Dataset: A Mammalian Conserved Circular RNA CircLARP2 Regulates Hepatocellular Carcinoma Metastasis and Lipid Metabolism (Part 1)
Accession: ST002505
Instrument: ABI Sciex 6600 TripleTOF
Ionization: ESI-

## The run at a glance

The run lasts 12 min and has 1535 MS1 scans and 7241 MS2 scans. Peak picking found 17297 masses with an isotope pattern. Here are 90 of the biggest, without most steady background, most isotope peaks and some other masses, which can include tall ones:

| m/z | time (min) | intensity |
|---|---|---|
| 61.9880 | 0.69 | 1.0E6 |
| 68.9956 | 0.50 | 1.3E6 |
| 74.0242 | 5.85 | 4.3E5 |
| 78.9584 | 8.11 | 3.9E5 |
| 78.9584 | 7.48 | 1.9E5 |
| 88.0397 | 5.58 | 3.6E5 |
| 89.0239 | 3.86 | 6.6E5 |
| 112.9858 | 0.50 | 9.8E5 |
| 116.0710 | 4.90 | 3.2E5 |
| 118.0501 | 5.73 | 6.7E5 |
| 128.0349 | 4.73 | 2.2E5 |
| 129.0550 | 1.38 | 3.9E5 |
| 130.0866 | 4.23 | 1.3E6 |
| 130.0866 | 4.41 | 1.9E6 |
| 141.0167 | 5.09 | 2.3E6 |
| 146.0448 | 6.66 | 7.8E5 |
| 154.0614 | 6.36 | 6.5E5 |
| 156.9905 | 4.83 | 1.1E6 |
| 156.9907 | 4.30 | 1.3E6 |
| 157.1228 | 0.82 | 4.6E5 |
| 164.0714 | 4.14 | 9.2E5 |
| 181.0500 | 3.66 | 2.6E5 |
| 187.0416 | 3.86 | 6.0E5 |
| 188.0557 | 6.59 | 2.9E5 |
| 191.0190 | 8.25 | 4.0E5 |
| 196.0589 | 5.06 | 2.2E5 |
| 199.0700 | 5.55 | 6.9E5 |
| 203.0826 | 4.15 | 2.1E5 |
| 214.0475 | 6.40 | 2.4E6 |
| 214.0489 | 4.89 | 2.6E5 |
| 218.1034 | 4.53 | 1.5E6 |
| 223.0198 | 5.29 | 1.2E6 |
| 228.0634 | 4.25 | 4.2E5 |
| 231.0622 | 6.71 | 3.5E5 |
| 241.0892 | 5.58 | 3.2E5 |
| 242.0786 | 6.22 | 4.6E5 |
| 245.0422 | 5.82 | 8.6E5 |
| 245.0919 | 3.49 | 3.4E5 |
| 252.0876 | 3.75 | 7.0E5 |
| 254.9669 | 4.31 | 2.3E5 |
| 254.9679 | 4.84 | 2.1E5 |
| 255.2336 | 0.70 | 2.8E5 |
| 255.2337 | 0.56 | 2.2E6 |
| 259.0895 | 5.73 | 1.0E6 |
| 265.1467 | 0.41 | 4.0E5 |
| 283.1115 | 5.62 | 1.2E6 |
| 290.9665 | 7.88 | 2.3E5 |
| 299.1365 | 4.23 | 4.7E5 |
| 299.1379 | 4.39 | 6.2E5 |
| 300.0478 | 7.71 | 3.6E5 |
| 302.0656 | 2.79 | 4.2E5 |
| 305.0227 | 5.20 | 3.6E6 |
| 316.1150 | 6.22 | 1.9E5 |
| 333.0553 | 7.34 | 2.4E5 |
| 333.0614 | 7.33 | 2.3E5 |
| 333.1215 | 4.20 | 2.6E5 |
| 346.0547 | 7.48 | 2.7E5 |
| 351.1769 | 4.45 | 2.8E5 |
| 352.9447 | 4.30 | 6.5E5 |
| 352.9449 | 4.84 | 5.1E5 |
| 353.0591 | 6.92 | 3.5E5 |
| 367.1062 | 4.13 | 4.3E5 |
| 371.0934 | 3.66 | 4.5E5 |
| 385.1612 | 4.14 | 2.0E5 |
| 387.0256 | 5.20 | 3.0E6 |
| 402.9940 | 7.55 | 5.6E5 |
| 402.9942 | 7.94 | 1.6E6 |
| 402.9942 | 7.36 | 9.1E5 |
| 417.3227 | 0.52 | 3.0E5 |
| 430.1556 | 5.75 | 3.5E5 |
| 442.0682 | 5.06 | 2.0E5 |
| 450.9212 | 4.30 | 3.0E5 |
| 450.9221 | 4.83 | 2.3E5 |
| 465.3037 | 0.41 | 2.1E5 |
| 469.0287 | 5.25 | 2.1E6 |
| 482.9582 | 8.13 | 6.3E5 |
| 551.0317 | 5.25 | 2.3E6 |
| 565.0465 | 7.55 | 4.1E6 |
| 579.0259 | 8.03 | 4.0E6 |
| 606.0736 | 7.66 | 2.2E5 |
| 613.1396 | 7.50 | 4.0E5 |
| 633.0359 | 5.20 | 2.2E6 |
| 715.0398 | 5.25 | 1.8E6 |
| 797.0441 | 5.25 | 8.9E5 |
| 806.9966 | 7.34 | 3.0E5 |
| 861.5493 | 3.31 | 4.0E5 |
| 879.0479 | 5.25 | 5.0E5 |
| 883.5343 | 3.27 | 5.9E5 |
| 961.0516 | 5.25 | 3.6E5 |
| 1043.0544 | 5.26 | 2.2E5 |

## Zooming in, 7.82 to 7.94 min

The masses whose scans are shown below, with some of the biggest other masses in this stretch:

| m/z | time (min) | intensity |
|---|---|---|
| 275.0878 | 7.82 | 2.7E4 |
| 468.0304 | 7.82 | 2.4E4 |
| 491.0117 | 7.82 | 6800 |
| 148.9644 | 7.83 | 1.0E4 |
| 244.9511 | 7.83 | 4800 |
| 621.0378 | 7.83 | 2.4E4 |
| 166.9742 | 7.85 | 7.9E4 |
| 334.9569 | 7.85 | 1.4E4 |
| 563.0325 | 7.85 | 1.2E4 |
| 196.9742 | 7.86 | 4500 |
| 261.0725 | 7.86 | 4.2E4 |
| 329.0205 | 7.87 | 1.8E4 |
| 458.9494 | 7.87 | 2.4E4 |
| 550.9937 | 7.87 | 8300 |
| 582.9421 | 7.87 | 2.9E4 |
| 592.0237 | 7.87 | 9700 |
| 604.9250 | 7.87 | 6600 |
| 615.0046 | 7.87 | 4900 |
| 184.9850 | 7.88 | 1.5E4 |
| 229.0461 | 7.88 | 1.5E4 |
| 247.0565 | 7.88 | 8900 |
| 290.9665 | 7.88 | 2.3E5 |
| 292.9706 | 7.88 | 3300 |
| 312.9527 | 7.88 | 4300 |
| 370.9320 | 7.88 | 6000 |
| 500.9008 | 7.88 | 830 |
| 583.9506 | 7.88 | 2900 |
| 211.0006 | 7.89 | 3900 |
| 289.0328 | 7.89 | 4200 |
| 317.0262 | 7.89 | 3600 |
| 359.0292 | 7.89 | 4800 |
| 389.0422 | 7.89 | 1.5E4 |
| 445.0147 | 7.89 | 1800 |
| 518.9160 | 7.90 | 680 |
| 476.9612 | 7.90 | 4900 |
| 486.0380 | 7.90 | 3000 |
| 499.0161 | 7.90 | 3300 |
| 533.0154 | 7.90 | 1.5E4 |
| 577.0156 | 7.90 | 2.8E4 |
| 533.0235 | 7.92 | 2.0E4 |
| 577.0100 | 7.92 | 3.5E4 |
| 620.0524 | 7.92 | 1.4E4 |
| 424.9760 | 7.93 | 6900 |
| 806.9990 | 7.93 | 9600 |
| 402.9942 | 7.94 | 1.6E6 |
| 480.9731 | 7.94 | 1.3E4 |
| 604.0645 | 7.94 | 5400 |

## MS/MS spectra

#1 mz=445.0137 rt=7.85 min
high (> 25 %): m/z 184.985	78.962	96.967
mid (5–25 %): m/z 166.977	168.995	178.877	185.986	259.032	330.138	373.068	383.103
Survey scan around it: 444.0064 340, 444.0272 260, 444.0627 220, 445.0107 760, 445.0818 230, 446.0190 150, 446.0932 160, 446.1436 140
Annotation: Reads as inorganic or metal-containing ion.

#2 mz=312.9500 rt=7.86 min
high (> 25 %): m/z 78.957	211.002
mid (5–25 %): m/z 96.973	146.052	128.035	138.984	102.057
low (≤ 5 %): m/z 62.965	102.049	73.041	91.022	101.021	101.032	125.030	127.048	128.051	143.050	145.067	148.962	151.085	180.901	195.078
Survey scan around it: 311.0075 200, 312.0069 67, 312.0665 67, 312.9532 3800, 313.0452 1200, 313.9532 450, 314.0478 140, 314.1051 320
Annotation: Reads as inorganic or metal-containing ion.

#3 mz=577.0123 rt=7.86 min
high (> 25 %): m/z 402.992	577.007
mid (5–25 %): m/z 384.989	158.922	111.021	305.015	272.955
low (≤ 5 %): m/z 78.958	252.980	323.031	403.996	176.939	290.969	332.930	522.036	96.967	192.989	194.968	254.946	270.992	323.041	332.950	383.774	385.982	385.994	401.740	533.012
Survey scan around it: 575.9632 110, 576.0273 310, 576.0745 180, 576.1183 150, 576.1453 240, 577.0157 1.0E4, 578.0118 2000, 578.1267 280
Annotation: Ion C15H19N2O18P2-, likely [M-H]- of C15H20N2O18P2; structure open. Likely class: Pyrimidine nucleotides.
Chance of each structure for C15H20N2O18P2 [M-H]-: 0.15 O=C(O)C1OC(OP(=O)(O)OP(=O)(O)OCC2OC(n3ccc(=O)[nH]c3=O)C(O)C2O)C(O)C(O)C1=O (in silico); 0.85 none of these

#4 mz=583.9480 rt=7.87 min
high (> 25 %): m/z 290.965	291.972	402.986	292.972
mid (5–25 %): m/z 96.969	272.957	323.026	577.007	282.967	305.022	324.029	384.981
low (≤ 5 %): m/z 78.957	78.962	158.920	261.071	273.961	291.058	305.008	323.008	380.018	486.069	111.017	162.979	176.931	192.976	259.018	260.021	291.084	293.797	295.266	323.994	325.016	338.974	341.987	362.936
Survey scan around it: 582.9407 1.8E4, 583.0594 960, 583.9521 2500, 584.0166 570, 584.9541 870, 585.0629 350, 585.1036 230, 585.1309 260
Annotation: Reads as inorganic or metal-containing ion.

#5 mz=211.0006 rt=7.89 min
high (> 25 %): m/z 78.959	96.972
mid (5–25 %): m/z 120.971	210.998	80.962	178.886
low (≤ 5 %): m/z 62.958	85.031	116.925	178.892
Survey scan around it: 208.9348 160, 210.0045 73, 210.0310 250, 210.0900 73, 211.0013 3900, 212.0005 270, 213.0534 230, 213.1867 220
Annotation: Fragments: 120.971 C2H2O4P-, 78.959 O3P-. Ion C5H8O7P-, likely [M-H]- of C5H9O7P; structure open.
Chance of each structure for C5H9O7P [M-H]-: 0.06 O=P1(O)OC2OCC(O)C(O)C2O1; 0.04 O=P1(O)OC2OC(CO)C(O)C2O1; 0.90 none of these

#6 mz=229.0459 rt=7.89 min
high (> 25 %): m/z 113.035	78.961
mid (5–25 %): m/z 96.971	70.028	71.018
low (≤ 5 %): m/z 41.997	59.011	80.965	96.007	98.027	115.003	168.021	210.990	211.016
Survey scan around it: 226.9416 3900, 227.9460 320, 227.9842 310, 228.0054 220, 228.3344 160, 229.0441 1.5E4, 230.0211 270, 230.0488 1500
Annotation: Ion formula C8H9N2O6-; adduct and structure open. May be an in-source fragment.

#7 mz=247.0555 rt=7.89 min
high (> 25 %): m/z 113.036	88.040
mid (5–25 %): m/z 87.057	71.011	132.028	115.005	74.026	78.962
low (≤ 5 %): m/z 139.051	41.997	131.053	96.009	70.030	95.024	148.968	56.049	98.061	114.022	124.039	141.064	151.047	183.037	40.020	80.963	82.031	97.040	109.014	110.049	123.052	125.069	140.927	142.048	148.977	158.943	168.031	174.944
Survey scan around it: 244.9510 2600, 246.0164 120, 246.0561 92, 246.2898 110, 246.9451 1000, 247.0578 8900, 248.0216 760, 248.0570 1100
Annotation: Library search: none. Candidate ion formulas, none certain: C12H11N2O2S- 0.28; C8H11N2O7- 0.11. By mass alone: 88.040 C3H6NO2-, 87.057 C3H7N2O-, 74.026 C2H4NO2-.

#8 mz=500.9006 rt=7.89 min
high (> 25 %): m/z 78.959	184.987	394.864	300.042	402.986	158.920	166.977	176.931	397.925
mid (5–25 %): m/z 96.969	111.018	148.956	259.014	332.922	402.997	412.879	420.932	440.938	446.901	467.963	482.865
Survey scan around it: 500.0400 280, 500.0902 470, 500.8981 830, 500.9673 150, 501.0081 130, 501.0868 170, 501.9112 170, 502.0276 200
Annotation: Reads as inorganic or metal-containing ion.

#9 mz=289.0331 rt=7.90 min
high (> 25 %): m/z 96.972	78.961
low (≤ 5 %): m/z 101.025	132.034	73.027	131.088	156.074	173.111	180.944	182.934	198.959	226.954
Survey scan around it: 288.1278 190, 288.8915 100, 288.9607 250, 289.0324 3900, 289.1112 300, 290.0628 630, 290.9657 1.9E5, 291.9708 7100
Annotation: Ion formula C7H14O10P-; adduct and structure open. A better scan would help confirm this. Much of the strong signal is not assigned to this ion.

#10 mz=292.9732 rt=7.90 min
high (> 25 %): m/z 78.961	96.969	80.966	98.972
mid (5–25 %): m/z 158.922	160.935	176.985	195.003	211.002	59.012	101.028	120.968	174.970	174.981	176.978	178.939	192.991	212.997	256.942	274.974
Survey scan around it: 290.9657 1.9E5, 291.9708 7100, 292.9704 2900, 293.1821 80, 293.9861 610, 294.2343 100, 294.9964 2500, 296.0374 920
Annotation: Reads as inorganic or metal-containing ion.

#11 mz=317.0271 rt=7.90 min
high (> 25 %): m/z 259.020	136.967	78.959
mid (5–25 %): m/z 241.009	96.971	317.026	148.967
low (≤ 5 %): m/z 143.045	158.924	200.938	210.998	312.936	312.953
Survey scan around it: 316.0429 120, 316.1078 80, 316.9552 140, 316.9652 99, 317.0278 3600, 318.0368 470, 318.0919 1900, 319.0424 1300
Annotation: Peaks explained: 259.020 C6H12O9P-, 96.971 H2O4P-, 78.959 O3P-. Ion C8H14O11P-, likely [M-H]- of C8H15O11P; structure open. Likely class: Organooxygen compounds.

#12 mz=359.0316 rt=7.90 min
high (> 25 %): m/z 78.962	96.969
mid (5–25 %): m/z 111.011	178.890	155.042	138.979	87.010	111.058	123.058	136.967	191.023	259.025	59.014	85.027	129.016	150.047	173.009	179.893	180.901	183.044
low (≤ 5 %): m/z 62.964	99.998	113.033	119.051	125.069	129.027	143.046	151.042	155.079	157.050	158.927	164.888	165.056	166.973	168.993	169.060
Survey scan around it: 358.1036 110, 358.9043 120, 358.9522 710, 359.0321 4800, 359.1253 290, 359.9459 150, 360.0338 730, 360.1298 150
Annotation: Reads as inorganic or metal-containing ion. A better scan would help confirm this.

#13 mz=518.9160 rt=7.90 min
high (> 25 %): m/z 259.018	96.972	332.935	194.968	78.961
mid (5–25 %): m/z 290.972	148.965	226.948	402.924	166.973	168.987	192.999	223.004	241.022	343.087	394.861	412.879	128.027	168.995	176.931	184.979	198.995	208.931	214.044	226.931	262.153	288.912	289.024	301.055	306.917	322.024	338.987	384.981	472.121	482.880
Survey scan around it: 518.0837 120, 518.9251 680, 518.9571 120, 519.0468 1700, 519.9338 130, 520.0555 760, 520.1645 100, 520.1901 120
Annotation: Reads as inorganic or metal-containing ion.

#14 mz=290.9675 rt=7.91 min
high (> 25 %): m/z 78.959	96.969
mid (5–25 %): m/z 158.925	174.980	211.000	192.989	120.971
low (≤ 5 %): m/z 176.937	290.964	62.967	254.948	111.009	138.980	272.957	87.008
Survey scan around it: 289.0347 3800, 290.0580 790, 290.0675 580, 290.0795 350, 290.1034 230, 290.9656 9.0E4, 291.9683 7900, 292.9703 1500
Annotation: Fragment formulas: 96.969 H2O4P-, 78.959 O3P-. Ion C5H9O10P2-, likely [M-H]- of C5H10O10P2; structure open.
Chance of each structure for C5H10O10P2 [M-H]-: 0.17 5-phospho-ribose cyclic-1,2-phosphate, O=P(O)(O)OCC1OC2OP(=O)(O)OC2C1O; 0.05 O=C1COP(=O)(O)OP(=O)(O)OCC(O)C1O; 0.78 none of these

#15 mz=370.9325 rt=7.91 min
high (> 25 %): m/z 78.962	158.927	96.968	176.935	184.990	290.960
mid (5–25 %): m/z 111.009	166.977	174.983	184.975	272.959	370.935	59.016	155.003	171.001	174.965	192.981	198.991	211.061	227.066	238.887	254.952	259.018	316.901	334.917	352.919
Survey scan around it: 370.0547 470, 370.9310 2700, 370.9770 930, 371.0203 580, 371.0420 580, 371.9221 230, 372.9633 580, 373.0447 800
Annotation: Fragment formulas: 316.901 C5H4O10P3-, 254.952 C5H4O10P-, 111.009 C5H3O3-. Best ion formula, uncertain: C5H10O13P3-. Much of the strong signal is not assigned to this ion.

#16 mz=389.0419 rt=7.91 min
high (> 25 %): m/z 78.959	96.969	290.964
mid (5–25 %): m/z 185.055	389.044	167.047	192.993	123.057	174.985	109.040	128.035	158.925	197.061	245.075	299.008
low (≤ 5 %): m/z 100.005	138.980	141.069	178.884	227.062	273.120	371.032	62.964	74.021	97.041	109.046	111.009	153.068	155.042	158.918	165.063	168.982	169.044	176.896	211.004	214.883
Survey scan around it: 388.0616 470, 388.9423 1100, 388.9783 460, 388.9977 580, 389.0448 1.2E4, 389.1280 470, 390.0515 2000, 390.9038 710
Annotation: Ion C10H18N2O10PS-, likely [M+CH3COO]- of C8H15N2O8PS; structure open. Likely class: Carboxylic acids and derivatives. This ion alone may not settle the call.

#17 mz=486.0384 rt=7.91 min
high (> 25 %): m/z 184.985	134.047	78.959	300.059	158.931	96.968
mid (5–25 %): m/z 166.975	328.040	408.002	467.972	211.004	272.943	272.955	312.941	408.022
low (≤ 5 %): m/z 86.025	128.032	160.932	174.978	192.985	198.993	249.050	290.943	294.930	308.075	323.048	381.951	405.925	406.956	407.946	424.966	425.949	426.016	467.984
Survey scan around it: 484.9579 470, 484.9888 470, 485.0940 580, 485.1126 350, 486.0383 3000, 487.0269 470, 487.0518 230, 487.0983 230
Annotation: Reads as inorganic or metal-containing ion.

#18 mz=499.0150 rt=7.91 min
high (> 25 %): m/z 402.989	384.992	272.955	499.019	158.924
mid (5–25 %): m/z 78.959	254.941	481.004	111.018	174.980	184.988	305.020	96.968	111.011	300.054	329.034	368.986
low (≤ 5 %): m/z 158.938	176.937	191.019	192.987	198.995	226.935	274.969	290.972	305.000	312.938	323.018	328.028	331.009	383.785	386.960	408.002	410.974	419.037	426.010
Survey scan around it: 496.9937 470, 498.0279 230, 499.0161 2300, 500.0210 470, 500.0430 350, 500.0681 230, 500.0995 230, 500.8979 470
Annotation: Reads as inorganic or metal-containing ion.

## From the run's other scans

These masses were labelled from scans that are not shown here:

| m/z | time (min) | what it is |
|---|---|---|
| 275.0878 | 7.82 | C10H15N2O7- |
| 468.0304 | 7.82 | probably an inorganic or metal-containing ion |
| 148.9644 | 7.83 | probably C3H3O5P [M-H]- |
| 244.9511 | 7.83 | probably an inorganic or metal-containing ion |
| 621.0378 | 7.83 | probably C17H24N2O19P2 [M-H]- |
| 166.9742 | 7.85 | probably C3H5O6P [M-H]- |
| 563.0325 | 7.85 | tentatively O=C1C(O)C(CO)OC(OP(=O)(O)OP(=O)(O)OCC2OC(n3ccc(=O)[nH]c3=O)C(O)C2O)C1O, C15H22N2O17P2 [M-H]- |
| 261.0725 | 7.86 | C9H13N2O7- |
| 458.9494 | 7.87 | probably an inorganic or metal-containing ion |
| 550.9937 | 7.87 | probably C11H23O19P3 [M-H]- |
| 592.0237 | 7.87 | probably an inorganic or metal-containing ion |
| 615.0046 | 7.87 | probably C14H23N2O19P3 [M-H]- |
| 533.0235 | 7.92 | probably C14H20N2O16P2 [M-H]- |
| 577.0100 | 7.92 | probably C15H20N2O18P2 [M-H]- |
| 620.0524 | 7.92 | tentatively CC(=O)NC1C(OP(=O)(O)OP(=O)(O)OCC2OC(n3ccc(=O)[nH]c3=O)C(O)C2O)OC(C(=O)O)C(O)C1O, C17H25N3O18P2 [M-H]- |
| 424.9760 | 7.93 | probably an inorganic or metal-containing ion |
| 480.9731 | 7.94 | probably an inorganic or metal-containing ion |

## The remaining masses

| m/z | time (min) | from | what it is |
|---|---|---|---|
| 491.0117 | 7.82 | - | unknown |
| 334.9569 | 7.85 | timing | probably [2M-H]- of the molecule that gives 166.9742 (C3H5O6P) |
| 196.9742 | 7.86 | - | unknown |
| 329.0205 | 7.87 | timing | probably [M-H]- of the molecule that gives 389.0422 (C8H15N2O8PS) |
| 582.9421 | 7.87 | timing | probably [2M-H]- of the molecule that gives 290.9665 (C5H10O10P2) |
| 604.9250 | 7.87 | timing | probably [2M+Na-2H]- of the molecule that gives 290.9665 (C5H10O10P2) |
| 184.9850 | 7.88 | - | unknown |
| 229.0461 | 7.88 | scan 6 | probably C8H9N2O6- |
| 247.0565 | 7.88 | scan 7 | unknown |
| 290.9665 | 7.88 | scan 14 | probably C5H10O10P2 [M-H]- |
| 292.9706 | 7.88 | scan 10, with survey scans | probably an isotope peak of 290.9665 |
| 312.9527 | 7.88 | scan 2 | probably an inorganic or metal-containing ion |
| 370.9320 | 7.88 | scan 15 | tentatively C5H10O13P3- (the spectrum may be mixed) |
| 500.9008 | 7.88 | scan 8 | probably an inorganic or metal-containing ion |
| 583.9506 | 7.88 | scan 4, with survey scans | probably an isotope peak of 582.9421 |
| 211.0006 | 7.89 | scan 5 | probably C5H9O7P [M-H]- |
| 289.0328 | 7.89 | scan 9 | probably C7H14O10P- (the spectrum may be mixed) |
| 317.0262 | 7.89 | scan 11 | probably C8H15O11P [M-H]- |
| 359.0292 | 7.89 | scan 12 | probably an inorganic or metal-containing ion |
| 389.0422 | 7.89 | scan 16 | probably C8H15N2O8PS [M+CH3COO]- |
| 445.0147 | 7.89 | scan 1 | probably an inorganic or metal-containing ion |
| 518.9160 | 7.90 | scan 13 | probably an inorganic or metal-containing ion |
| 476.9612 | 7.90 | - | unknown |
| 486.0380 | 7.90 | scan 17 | probably an inorganic or metal-containing ion |
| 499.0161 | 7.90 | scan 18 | probably an inorganic or metal-containing ion |
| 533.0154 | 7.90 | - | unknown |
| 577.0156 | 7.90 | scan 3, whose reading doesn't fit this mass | unknown |
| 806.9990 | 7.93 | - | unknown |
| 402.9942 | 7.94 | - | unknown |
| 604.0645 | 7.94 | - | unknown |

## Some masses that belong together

- At 7.85 min, 2 masses probably come from one molecule, C3H5O6P: 166.9742 [M-H]- and 334.9569 [2M-H]-.
- At 7.88 min, 3 masses probably come from one molecule, C5H10O10P2: 290.9665 [M-H]-, 582.9421 [2M-H]- and 604.9250 [2M+Na-2H]-.
- At 7.89 min, 2 masses probably come from one molecule, C8H15N2O8PS: 389.0422 [M+CH3COO]- and 329.0205 [M-H]-.